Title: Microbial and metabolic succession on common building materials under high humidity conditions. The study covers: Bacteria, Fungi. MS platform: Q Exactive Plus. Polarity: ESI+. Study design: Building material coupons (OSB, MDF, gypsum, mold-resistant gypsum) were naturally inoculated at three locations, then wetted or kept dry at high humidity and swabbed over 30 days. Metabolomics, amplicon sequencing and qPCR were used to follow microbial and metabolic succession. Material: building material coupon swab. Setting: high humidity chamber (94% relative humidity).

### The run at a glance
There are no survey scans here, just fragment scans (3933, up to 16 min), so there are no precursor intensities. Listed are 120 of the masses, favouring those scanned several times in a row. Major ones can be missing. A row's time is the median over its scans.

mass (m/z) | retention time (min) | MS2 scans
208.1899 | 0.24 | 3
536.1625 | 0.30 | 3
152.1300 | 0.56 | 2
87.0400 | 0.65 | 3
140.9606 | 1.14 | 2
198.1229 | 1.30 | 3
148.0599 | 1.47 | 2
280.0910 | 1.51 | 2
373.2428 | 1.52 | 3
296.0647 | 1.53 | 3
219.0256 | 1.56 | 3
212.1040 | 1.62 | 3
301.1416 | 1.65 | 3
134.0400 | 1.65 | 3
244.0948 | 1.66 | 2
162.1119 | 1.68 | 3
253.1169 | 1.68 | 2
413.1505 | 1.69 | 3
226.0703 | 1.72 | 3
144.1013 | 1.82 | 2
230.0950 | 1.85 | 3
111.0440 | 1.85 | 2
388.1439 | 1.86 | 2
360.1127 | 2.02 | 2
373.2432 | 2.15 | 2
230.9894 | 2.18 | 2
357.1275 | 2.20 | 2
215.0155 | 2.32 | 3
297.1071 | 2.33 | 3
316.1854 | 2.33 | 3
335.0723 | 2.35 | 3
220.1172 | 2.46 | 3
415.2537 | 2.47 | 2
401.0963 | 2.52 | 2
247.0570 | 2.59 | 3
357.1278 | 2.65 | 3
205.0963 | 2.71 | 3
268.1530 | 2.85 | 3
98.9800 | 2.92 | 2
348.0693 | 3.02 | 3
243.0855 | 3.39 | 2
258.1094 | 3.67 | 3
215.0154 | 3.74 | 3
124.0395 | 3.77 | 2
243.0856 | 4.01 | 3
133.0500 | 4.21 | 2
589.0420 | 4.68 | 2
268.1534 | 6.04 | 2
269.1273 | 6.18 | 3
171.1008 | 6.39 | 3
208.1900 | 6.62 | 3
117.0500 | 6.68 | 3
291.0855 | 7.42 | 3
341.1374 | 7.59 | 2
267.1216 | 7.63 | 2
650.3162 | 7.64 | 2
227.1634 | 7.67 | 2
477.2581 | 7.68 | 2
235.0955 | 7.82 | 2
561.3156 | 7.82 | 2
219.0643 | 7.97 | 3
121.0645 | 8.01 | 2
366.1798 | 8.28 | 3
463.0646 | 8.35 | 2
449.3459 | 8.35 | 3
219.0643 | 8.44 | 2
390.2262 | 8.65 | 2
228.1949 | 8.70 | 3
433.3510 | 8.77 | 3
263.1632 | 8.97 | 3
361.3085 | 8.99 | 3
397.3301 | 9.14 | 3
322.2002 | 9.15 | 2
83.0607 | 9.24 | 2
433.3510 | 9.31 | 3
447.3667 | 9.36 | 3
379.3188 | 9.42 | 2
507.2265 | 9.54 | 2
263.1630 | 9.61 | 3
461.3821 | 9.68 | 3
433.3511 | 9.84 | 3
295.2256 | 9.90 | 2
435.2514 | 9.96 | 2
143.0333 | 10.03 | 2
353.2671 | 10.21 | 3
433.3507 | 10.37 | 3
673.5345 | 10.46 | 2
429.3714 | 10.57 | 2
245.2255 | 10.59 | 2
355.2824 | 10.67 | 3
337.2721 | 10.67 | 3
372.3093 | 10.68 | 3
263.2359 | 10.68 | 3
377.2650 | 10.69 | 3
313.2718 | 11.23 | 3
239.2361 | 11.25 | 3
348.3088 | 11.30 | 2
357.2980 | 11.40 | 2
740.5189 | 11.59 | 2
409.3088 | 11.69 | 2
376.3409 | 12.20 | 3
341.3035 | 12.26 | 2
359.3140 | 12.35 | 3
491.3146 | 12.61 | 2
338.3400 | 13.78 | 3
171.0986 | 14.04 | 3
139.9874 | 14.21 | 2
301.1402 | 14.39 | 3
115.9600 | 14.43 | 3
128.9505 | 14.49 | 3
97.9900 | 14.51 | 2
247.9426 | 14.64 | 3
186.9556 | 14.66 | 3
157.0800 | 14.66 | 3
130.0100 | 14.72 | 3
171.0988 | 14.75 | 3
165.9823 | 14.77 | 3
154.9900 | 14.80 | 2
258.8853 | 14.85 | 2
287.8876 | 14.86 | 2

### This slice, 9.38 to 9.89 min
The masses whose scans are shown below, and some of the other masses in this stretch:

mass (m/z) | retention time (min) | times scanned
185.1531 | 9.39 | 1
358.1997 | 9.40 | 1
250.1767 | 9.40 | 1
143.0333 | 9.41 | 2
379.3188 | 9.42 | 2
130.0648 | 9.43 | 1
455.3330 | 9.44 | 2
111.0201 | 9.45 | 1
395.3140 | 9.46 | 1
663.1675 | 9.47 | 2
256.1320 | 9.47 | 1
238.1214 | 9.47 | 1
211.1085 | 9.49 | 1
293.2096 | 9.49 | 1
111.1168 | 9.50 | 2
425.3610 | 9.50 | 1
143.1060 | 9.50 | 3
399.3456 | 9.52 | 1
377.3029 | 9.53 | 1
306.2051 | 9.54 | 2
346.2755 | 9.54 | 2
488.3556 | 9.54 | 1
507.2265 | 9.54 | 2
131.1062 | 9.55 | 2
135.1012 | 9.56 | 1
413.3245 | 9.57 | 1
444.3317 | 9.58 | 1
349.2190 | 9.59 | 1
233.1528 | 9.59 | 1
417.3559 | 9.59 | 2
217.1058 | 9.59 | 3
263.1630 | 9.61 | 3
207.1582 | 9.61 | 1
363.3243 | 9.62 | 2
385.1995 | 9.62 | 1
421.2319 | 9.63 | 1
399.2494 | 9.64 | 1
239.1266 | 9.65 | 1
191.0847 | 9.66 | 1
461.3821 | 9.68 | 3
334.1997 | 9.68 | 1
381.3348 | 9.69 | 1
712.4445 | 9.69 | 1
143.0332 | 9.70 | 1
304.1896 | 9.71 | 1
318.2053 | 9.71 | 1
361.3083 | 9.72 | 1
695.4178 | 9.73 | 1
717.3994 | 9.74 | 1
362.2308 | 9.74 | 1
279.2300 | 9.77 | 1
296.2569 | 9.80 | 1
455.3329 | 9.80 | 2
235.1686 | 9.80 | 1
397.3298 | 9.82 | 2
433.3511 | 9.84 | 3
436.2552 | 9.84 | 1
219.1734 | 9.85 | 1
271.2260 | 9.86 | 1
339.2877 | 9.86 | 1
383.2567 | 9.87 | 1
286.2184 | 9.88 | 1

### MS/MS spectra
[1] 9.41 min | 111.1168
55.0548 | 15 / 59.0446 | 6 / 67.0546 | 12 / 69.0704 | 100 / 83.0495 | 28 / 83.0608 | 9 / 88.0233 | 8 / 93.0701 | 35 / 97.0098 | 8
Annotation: Composition C8H15+; not identified further. Possibly formed in the source. (p = 1.00).
Peaks:
55.0548 = C4H7+
67.0546 = C5H7+
69.0704 = C5H9+

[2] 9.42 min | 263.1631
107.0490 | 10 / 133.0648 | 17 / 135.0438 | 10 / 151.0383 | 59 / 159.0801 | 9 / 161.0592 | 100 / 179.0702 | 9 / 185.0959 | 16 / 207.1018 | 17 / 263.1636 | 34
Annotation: Composition C16H23O3+; not identified further. (p = 0.99).
Peaks:
107.0490 = C7H7O+
133.0648 = C9H9O+
135.0438 = C8H7O2+
151.0383 = C8H7O3+
159.0801 = C11H11O+
161.0592 = C10H9O2+
179.0702 = C10H11O3+
185.0959 = C13H13O+
207.1018 = C12H15O3+
263.1636 = precursor
Candidates for C16H22O3 [M+H]+, with the chance of each:
0.14 paecilocin A, CCCCCCCCC1OC(=O)c2c(O)cccc21
0.04 CCCCCCCC1Cc2cccc(O)c2C(=O)O1 (in silico)
0.04 4-hydroxy-3-octyl-3H-2-benzofuran-1-one, CCCCCCCCC1OC(=O)c2cccc(O)c21
0.03 CCC=CCCCCCc1cccc(O)c1C(=O)O (in silico)
0.75 none of these

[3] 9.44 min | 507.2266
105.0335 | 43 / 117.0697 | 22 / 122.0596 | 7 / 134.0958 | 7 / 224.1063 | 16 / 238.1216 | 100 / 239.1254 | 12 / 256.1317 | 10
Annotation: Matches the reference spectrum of Asperphenamate. Formula C32H30N2O4, ion [M+H]+, structure O=C(NC(COC(=O)C(Cc1ccccc1)NC(=O)c1ccccc1)Cc1ccccc1)c1ccccc1. Isomers are not excluded.
Peaks:
105.0335 = C7H5O+ benzoyl
117.0697 = C9H9+
122.0596 = C7H8NO+ from *NC(=O)c1ccccc1
134.0958 = C9H12N+
224.1063 = C15H14NO+ from *C(Cc1ccccc1)NC(=O)c1ccccc1
238.1216 = C16H16NO+ from *CC(Cc1ccccc1)NC(=O)c1ccccc1
256.1317 = C16H18NO2+

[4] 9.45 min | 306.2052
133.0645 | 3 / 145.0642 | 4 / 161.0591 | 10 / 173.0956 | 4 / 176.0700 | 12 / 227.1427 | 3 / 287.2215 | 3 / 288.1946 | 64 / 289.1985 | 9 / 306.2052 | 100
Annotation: C18H28NO3+; most likely C18H27NO3 as [M+H]+. No structure assigned. (p = 0.85).
Peaks:
133.0645 = C9H9O+
145.0642 = C10H9O+
161.0591 = C10H9O2+
173.0956 = C12H13O+
176.0700 = C10H10NO2+
227.1427 = C16H19O+
288.1946 = C18H26NO2+
306.2052 = precursor

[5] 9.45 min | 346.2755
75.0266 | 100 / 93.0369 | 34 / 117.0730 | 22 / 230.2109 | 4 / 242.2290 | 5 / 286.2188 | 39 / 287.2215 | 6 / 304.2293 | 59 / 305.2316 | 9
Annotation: Losses from the precursor: C3H6 to 304.2293. Tentative formulas, best first: C19H40NO2S+, score 0.12.

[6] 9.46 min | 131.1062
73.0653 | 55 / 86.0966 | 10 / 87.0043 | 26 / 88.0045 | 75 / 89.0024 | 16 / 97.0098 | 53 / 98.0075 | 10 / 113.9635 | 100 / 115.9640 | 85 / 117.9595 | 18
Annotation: C7H15O2+; most likely C7H14O2 as [M+H]+. No structure assigned. Some main peaks are unassigned, so the spectrum may be mixed.

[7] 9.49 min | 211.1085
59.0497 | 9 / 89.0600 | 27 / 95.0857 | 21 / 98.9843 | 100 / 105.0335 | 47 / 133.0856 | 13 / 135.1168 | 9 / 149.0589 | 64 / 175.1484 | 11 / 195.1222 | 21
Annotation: C8H20O4P+; most likely C8H19O4P as [M+H]+. No structure assigned.

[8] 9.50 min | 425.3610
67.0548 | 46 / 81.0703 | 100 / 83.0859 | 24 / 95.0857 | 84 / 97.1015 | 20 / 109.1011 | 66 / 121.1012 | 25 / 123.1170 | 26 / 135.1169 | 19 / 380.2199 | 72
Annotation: C26H49O4+; most likely C26H48O4 as [M+H]+. No structure assigned. (p = 0.74). Likely class: Fatty Acyls.
Peaks:
67.0548 = C5H7+
81.0703 = C6H9+
83.0859 = C6H11+
95.0857 = C7H11+
97.1015 = C7H13+
109.1011 = C8H13+
121.1012 = C9H13+
123.1170 = C9H15+
135.1169 = C10H15+

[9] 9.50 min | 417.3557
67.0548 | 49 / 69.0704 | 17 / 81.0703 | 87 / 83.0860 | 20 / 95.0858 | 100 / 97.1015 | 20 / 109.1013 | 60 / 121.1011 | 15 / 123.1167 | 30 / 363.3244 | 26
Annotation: C24H49O5+; most likely C24H48O5 as [M+H]+. No structure assigned. (p = 0.82).
Peaks:
67.0548 = C5H7+
69.0704 = C5H9+
81.0703 = C6H9+
83.0860 = C6H11+
95.0858 = C7H11+
97.1015 = C7H13+
109.1013 = C8H13+
121.1011 = C9H13+
123.1167 = C9H15+
363.3244 = C24H43O2+

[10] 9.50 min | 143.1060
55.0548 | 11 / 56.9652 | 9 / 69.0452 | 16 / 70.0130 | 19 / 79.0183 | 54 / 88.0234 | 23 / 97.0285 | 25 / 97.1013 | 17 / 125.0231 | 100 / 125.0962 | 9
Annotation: C8H15O2+; most likely C8H14O2 as [M+H]+. No structure assigned. Some main peaks are unassigned, so the spectrum may be mixed.

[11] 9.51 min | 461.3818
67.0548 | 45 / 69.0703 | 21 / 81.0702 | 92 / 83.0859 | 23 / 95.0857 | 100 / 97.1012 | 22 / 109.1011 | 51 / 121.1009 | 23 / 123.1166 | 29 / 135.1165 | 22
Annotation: C26H53O6+; most likely C26H52O6 as [M+H]+. No structure assigned. (p = 0.94).
Peaks:
67.0548 = C5H7+
69.0703 = C5H9+
81.0702 = C6H9+
83.0859 = C6H11+
95.0857 = C7H11+
97.1012 = C7H13+
109.1011 = C8H13+
121.1009 = C9H13+
123.1166 = C9H15+
135.1165 = C10H15+
Candidates for C26H52O6 [M+H]+, with the chance of each:
0.09 CCCCCCCCCC(O)C(O)CCC(O)C(O)CCCCCCCCCCC(=O)O (in silico)
0.05 2,16,17,21-tetrahydroxyhexacosanoic acid, CCCCCC(O)CCCC(O)C(O)CCCCCCCCCCCCCC(O)C(=O)O
0.86 none of these

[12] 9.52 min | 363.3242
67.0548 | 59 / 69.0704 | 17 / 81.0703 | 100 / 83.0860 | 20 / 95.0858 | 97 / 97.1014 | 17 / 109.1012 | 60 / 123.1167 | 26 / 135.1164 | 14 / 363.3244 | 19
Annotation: Composition C24H43O2+; not identified further. (p = 1.00).
Peaks:
67.0548 = C5H7+
69.0704 = C5H9+
81.0703 = C6H9+
83.0860 = C6H11+
95.0858 = C7H11+
97.1014 = C7H13+
109.1012 = C8H13+
123.1167 = C9H15+
135.1164 = C10H15+
363.3244 = precursor

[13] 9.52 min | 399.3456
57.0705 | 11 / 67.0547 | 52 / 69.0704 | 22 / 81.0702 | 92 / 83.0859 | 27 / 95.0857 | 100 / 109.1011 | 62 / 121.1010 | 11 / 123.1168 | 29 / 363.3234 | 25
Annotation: Comes out with scan 9, and the two masses fit one molecule, C24H48O5, as [M+H]+ there and [M+H-H2O]+ here. That would make the ion C24H47O4+.
Peaks:
57.0705 = C4H9+
67.0547 = C5H7+
69.0704 = C5H9+
81.0702 = C6H9+
83.0859 = C6H11+
95.0857 = C7H11+
109.1011 = C8H13+
121.1010 = C9H13+
123.1168 = C9H15+
Candidates for C24H46O4 [M+H]+, with the chance of each:
0.07 Dilauroyl peroxide, CCCCCCCCCCCC(=O)OOC(=O)CCCCCCCCCCC
0.04 CCCCCCCCCCCCCCCCC(C)(O)CC1(C)OC(=O)CC1O
0.89 none of these

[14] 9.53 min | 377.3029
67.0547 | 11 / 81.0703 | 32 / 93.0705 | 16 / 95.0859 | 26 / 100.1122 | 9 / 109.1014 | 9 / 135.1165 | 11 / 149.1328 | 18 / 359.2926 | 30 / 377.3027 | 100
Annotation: Composition C24H41O3+; not identified further. (p = 1.00).
Peaks:
67.0547 = C5H7+
81.0703 = C6H9+
93.0705 = C7H9+
95.0859 = C7H11+
109.1014 = C8H13+
135.1165 = C10H15+
149.1328 = C11H17+
359.2926 = C24H39O2+
377.3027 = precursor

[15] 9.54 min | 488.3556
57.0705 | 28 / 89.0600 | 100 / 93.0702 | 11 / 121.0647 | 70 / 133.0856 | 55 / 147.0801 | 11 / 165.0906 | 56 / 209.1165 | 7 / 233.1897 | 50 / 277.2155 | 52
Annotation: Likely CC(C)(C)CC(C)(C)c1ccc(OCCOCCOCCOCCOCCOCCO)cc1 (C26H46O7, [M+NH4]+). (p = 0.76).
Peaks:
57.0705 = C4H9+ from *C(C)(C)C
93.0702 = C7H9+
121.0647 = C8H9O+
147.0801 = C10H11O+
165.0906 = C10H13O2+
209.1165 = C12H17O3+
233.1897 = C16H25O+ from *CCOc1ccc(C(C)(C)CC(C)(C)C)cc1
Candidates for C26H46O7 [M+NH4]+, with the chance of each:
0.76 CC(C)(C)CC(C)(C)c1ccc(OCCOCCOCCOCCOCCOCCO)cc1
0.24 none of these

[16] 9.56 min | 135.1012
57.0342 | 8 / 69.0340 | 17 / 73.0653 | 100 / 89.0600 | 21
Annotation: Likely 2-(2-Ethoxyethoxy)ethanol, CCOCCOCCO (C6H14O3, [M+H]+). (p = 0.77).
Peaks:
57.0342 = C3H5O+
69.0340 = C4H5O+
73.0653 = C4H9O+ from *CCOCC
89.0600 = C4H9O2+
Candidates for C6H14O3 [M+H]+, with the chance of each:
0.77 2-(2-Ethoxyethoxy)ethanol, CCOCCOCCO
0.23 none of these

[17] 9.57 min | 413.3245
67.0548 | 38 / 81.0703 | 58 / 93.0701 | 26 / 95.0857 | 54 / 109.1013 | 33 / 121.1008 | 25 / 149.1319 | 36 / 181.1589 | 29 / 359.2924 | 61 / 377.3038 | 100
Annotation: C24H45O5+; most likely C24H44O5 as [M+H]+. No structure assigned. (p = 0.74).
Peaks:
67.0548 = C5H7+
81.0703 = C6H9+
93.0701 = C7H9+
95.0857 = C7H11+
109.1013 = C8H13+
121.1008 = C9H13+
149.1319 = C11H17+
181.1589 = C12H21O+
359.2924 = C24H39O2+
377.3038 = C24H41O3+

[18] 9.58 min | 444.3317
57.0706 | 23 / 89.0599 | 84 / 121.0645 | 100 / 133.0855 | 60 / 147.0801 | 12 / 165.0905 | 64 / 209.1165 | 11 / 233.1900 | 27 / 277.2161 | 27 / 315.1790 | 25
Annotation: Likely CC(C)(C)CC(C)(C)c1ccc(OCCOCCOCCOCCOCCO)cc1 (C24H42O6, [M+NH4]+). (p = 0.74).
Peaks:
57.0706 = C4H9+ from *C(C)(C)C
121.0645 = C8H9O+
147.0801 = C10H11O+
165.0905 = C10H13O2+
209.1165 = C12H17O3+
233.1900 = C16H25O+ from *CCOc1ccc(C(C)(C)CC(C)(C)C)cc1
315.1790 = C16H27O6+ from *c1ccc(OCCOCCOCCOCCOCCO)cc1
Candidates for C24H42O6 [M+NH4]+, with the chance of each:
0.74 CC(C)(C)CC(C)(C)c1ccc(OCCOCCOCCOCCOCCO)cc1
0.26 none of these

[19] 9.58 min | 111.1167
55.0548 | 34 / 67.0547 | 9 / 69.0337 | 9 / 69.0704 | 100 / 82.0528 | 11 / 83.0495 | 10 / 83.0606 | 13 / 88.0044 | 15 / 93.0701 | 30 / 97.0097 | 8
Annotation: Composition C8H15+; not identified further. Possibly formed in the source. (p = 1.00).
Peaks:
55.0548 = C4H7+
67.0547 = C5H7+
69.0704 = C5H9+

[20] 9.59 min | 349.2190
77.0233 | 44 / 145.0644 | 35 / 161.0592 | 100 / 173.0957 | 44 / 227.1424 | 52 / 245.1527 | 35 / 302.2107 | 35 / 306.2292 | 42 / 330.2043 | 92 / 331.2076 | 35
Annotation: By mass alone: 77.0233 C2H5O3+.

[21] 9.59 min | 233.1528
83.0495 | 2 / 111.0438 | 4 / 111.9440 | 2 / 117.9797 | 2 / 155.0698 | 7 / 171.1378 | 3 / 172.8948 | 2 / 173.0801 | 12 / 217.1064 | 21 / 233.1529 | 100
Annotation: Composition C15H21O2+; not identified further. This scan alone may not settle the call.

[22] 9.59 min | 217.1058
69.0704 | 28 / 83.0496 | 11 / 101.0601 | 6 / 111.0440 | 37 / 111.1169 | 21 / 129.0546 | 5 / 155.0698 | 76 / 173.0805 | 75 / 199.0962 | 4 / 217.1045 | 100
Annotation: Tentative formulas, best first: C10H17O5+, score 0.76. Top candidate: [M+H]+ of C10H16O5. Assuming C10H17O5+: assigned ions: 199.0962 C10H15O4+, 173.0805 C8H13O4+, 155.0698 C8H11O3+, 129.0546 C6H9O3+, 111.1169 C8H15+, 111.0440 C6H7O2+, 101.0601 C5H9O2+, 83.0496 C5H7O+, 69.0704 C5H9+.

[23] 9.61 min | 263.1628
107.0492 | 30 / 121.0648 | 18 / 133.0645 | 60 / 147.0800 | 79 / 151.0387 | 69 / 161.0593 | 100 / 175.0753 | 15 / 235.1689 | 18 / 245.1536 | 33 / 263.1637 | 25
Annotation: C16H23O3+; most likely C16H22O3 as [M+H]+. No structure assigned. (p = 0.80).
Peaks:
107.0492 = C7H7O+
121.0648 = C8H9O+
133.0645 = C9H9O+
147.0800 = C10H11O+
151.0387 = C8H7O3+
161.0593 = C10H9O2+
175.0753 = C11H11O2+
235.1689 = C15H23O2+
245.1536 = C16H21O2+
263.1637 = precursor

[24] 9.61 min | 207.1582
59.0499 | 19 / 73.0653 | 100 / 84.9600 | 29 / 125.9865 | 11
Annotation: C10H23O4+; most likely C10H22O4 as [M+H]+. No structure assigned. (p = 0.97).
Peaks:
59.0499 = C3H7O+
73.0653 = C4H9O+
Candidates for C10H22O4 [M+H]+, with the chance of each:
0.44 COCC(C)OCC(C)OCC(C)O
0.04 2-[2-(2-methoxypropoxy)propoxy]propan-1-ol, COC(C)COC(C)COC(C)CO
0.52 none of these

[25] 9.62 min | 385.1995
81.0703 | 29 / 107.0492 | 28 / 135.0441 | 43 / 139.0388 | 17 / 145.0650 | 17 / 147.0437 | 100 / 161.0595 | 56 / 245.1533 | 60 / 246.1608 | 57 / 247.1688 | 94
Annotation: Level 4: C23H29O5+.
Peaks:
81.0703 = C6H9+
107.0492 = C7H7O+
135.0441 = C8H7O2+
139.0388 = C7H7O3+
145.0650 = C10H9O+
147.0437 = C9H7O2+
161.0595 = C10H9O2+
245.1533 = C16H21O2+
246.1608 = C16H22O2+•
247.1688 = C16H23O2+

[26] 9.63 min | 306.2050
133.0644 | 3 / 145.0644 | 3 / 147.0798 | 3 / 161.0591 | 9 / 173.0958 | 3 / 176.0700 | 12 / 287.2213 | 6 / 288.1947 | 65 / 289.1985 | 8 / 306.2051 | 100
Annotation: C18H28NO3+; most likely C18H27NO3 as [M+H]+. No structure assigned. (p = 0.85).
Peaks:
133.0644 = C9H9O+
145.0644 = C10H9O+
147.0798 = C10H11O+
161.0591 = C10H9O2+
173.0958 = C12H13O+
176.0700 = C10H10NO2+
288.1947 = C18H26NO2+
306.2051 = precursor

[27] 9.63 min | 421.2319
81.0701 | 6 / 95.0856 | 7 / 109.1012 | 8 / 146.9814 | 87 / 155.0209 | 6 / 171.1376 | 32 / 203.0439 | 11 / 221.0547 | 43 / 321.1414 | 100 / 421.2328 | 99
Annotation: C18H39NaO7P+; most likely C18H39O7P as [M+Na]+. No structure assigned. (p = 0.96).
Peaks:
81.0701 = C6H9+
95.0856 = C7H11+
109.1012 = C8H13+
146.9814 = C2H5NaO4P+
171.1376 = C10H19O2+
203.0439 = C6H13NaO4P+
221.0547 = C6H15NaO5P+
421.2328 = precursor
Candidates for C18H39O7P [M+Na]+, with the chance of each:
0.17 Tri(butoxyethyl)phosphate, CCCCOCCOP(=O)(OCCOCCCC)OCCOCCCC
0.83 none of these

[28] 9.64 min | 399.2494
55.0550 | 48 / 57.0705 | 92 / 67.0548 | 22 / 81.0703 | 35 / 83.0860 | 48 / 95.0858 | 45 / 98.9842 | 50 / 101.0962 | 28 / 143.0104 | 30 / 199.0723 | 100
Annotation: Appears at about the same time as scan 27, and together they fit one molecule, C18H39O7P, as [M+Na]+ there and [M+H]+ here. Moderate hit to Tri(butoxyethyl)phosphate, O(CCCC)CCOP(=O)(OCCOCCCC)OCCOCCCC; C18H39O7P as [M+H]+. The formula is firmer than the structure.
Peaks:
55.0550 = C4H7+
57.0705 = C4H9+
83.0860 = C6H11+
98.9842 = H4O4P+
101.0962 = C6H13O+
143.0104 = C2H8O5P+
199.0723 = C6H16O5P+

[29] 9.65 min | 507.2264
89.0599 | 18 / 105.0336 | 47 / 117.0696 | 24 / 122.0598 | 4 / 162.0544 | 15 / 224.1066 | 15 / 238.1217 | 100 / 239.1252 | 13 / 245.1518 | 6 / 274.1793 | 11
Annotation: Tentative: Asperphenamate (C32H30N2O4, [M+H]+), c1cccc(CC(NC(=O)c2ccccc2)C(=O)OCC(Cc2ccccc2)NC(=O)c2ccccc2)c1, or a close isomer.
Peaks:
105.0336 = C7H5O+
117.0696 = C9H9+
122.0598 = C7H8NO+
224.1066 = C15H14NO+
238.1217 = C16H16NO+

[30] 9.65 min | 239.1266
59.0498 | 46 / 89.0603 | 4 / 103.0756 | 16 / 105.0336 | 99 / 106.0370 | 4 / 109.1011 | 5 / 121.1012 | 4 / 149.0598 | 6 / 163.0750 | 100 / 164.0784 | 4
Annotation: C13H19O4+; most likely C13H18O4 as [M+H]+. No structure assigned. (p = 0.98).
Peaks:
59.0498 = C3H7O+
89.0603 = C4H9O2+
103.0756 = C5H11O2+
105.0336 = C7H5O+
109.1011 = C8H13+
121.1012 = C9H13+
149.0598 = C9H9O2+
163.0750 = C10H11O2+
Candidates for C13H18O4 [M+H]+, with the chance of each:
0.14 2-[2-(2-methoxyethoxy)ethoxy]-1-phenylethanone, COCCOCCOCC(=O)c1ccccc1
0.09 1-(2-hydroxypropoxy)propan-2-yl benzoate, CC(O)COCC(C)OC(=O)c1ccccc1
0.77 none of these

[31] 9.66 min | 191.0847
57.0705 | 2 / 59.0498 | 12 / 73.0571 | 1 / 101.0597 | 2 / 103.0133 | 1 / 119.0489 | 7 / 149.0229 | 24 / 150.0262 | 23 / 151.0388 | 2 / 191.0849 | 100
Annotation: By mass alone: 101.0597 C5H9O2+, 59.0498 C3H7O+, 57.0705 C4H9+.

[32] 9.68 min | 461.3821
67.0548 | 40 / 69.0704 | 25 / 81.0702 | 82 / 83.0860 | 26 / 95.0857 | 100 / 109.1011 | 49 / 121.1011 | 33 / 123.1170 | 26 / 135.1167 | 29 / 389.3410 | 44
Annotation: C26H53O6+; most likely C26H52O6 as [M+H]+. No structure assigned. (p = 0.95).
Peaks:
67.0548 = C5H7+
69.0704 = C5H9+
81.0702 = C6H9+
83.0860 = C6H11+
95.0857 = C7H11+
109.1011 = C8H13+
121.1011 = C9H13+
123.1170 = C9H15+
135.1167 = C10H15+
389.3410 = C26H45O2+
Candidates for C26H52O6 [M+H]+, with the chance of each:
0.09 CCCCCCCCCC(O)C(O)CCC(O)C(O)CCCCCCCCCCC(=O)O (in silico)
0.05 2,16,17,21-tetrahydroxyhexacosanoic acid, CCCCCC(O)CCCC(O)C(O)CCCCCCCCCCCCCC(O)C(=O)O
0.86 none of these

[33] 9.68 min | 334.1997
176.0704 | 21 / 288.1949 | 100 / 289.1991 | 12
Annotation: C19H28NO4+; most likely C19H27NO4 as [M+H]+. No structure assigned. (p = 0.89).
Peaks:
176.0704 = C10H10NO2+
288.1949 = C18H26NO2+

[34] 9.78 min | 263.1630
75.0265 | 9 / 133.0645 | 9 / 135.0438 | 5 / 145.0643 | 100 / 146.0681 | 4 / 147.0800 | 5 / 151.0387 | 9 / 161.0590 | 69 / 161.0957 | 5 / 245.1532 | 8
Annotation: Composition C16H23O3+; not identified further. (p = 1.00).
Peaks:
133.0645 = C9H9O+
135.0438 = C8H7O2+
145.0643 = C10H9O+
147.0800 = C10H11O+
151.0387 = C8H7O3+
161.0590 = C10H9O2+
161.0957 = C11H13O+
245.1532 = C16H21O2+

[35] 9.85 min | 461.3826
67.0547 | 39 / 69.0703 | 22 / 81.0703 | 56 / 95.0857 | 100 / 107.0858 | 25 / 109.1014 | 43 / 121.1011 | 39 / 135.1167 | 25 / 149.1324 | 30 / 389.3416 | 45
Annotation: C26H53O6+; most likely C26H52O6 as [M+H]+. No structure assigned. (p = 0.94).
Peaks:
67.0547 = C5H7+
69.0703 = C5H9+
81.0703 = C6H9+
95.0857 = C7H11+
107.0858 = C8H11+
109.1014 = C8H13+
121.1011 = C9H13+
135.1167 = C10H15+
149.1324 = C11H17+
389.3416 = C26H45O2+
Candidates for C26H52O6 [M+H]+, with the chance of each:
0.09 CCCCCCCCCC(O)C(O)CCC(O)C(O)CCCCCCCCCCC(=O)O (in silico)
0.05 2,16,17,21-tetrahydroxyhexacosanoic acid, CCCCCC(O)CCCC(O)C(O)CCCCCCCCCCCCCC(O)C(=O)O
0.86 none of these

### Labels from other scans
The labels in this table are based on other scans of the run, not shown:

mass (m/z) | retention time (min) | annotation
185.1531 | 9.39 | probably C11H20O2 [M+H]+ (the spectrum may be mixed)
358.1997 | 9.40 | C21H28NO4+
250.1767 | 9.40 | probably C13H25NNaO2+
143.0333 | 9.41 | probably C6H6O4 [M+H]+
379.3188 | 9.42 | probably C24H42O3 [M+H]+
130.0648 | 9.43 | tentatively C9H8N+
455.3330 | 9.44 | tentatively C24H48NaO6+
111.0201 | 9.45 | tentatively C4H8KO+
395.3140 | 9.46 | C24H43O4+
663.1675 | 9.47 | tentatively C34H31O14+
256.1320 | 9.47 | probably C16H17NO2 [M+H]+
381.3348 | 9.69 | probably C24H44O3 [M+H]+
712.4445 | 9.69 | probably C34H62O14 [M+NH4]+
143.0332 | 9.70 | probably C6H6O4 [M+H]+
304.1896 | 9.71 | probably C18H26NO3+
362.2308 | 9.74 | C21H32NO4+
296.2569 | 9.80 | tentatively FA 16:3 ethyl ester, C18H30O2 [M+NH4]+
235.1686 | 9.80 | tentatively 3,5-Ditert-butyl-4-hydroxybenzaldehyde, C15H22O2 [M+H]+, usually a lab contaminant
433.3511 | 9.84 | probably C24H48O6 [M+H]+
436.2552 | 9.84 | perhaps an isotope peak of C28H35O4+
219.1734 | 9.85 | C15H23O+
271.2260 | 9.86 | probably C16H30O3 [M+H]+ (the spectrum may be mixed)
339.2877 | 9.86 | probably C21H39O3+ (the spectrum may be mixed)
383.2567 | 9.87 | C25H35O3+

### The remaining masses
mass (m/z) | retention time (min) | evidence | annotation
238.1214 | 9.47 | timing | probably [M+H-H2O]+ of the molecule that gives 256.1320 (C16H17NO2)
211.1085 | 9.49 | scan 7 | probably C8H19O4P [M+H]+
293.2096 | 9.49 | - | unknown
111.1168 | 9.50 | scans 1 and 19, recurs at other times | C8H15+ (perhaps background, or a peak's tail)
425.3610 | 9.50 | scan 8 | probably C26H48O4 [M+H]+
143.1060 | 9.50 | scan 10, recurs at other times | probably C8H14O2 [M+H]+ (the spectrum may be mixed) (perhaps background, or a peak's tail)
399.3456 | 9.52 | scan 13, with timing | probably [M+H-H2O]+ of the molecule that gives 417.3559 (C24H48O5)
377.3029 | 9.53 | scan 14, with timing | probably [M+H-2H2O]+ of the molecule that gives 413.3245 (C24H44O5)
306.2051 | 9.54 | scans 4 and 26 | probably C18H27NO3 [M+H]+
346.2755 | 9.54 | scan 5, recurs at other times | unknown (perhaps background, or a peak's tail)
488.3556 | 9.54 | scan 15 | likely CC(C)(C)CC(C)(C)c1ccc(OCCOCCOCCOCCOCCOCCO)cc1, C26H46O7 [M+NH4]+, usually a lab contaminant
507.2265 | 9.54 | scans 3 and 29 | putatively Asperphenamate, C32H30N2O4 [M+H]+
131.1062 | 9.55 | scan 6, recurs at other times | probably C7H14O2 [M+H]+ (the spectrum may be mixed) (perhaps background, or a peak's tail)
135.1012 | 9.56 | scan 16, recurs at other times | likely 2-(2-Ethoxyethoxy)ethanol, C6H14O3 [M+H]+, usually a lab contaminant (perhaps background, or a peak's tail)
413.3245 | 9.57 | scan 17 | probably C24H44O5 [M+H]+
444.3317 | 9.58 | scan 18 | likely CC(C)(C)CC(C)(C)c1ccc(OCCOCCOCCOCCOCCO)cc1, C24H42O6 [M+NH4]+, usually a lab contaminant
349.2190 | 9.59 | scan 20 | unknown
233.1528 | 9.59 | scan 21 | probably C15H21O2+
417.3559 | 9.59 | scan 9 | probably C24H48O5 [M+H]+
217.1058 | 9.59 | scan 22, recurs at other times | unknown (perhaps background, or a peak's tail)
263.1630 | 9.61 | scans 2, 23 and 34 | probably C16H22O3 [M+H]+
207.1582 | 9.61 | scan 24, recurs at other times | probably C10H22O4 [M+H]+ (perhaps background, or a peak's tail)
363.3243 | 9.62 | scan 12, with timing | probably [M+H-H2O]+ of the molecule that gives 381.3348 (C24H44O3)
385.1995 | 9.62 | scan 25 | C23H29O5+
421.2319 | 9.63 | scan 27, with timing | probably [M+Na]+ of the molecule that gives 399.2494 (tentatively Tri(butoxyethyl)phosphate or an isomer), usually a lab contaminant
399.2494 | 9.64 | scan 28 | tentatively Tri(butoxyethyl)phosphate or an isomer, C18H39O7P [M+H]+, usually a lab contaminant
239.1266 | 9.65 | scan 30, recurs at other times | probably C13H18O4 [M+H]+ (perhaps background, or a peak's tail)
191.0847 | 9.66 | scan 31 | unknown
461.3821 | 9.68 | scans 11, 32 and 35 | probably C26H52O6 [M+H]+
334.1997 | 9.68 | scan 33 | probably C19H27NO4 [M+H]+
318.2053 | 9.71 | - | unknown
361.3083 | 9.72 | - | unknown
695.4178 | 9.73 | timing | probably [M+H]+ of the molecule that gives 712.4445 (C34H62O14)
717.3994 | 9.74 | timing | probably [M+Na]+ of the molecule that gives 712.4445 (C34H62O14)
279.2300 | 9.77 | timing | probably [M+H]+ of the molecule that gives 296.2569 (tentatively FA 16:3 ethyl ester)
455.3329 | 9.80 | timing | probably [M+Na]+ of the molecule that gives 433.3511 (C24H48O6)
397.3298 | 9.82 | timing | probably [M+H-2H2O]+ of the molecule that gives 433.3511 (C24H48O6)
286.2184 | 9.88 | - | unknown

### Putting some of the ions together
- At 9.47 min, 2 masses probably come from one molecule, C16H17NO2: 256.1320 [M+H]+ and 238.1214 [M+H-H2O]+.
- At 9.57 min, 2 masses probably come from one molecule, C24H44O5: 413.3245 [M+H]+ and 377.3029 [M+H-2H2O]+.
- At 9.59 min, 2 masses probably come from one molecule, C24H48O5: 417.3559 [M+H]+ and 399.3456 [M+H-H2O]+.
- At 9.64 min, 2 masses probably come from one molecule, tentatively Tri(butoxyethyl)phosphate or an isomer (C18H39O7P), usually a lab contaminant: 399.2494 [M+H]+ and 421.2319 [M+Na]+.
- At 9.69 min, 2 masses probably come from one molecule, C24H44O3: 381.3348 [M+H]+ and 363.3243 [M+H-H2O]+.
- At 9.69 min, 3 masses probably come from one molecule, C34H62O14: 712.4445 [M+NH4]+, 695.4178 [M+H]+ and 717.3994 [M+Na]+.
- At 9.80 min, 2 masses probably come from one molecule, tentatively FA 16:3 ethyl ester (C18H30O2): 296.2569 [M+NH4]+ and 279.2300 [M+H]+.
- At 9.84 min, 3 masses probably come from one molecule, C24H48O6: 433.3511 [M+H]+, 455.3329 [M+Na]+ and 397.3298 [M+H-2H2O]+.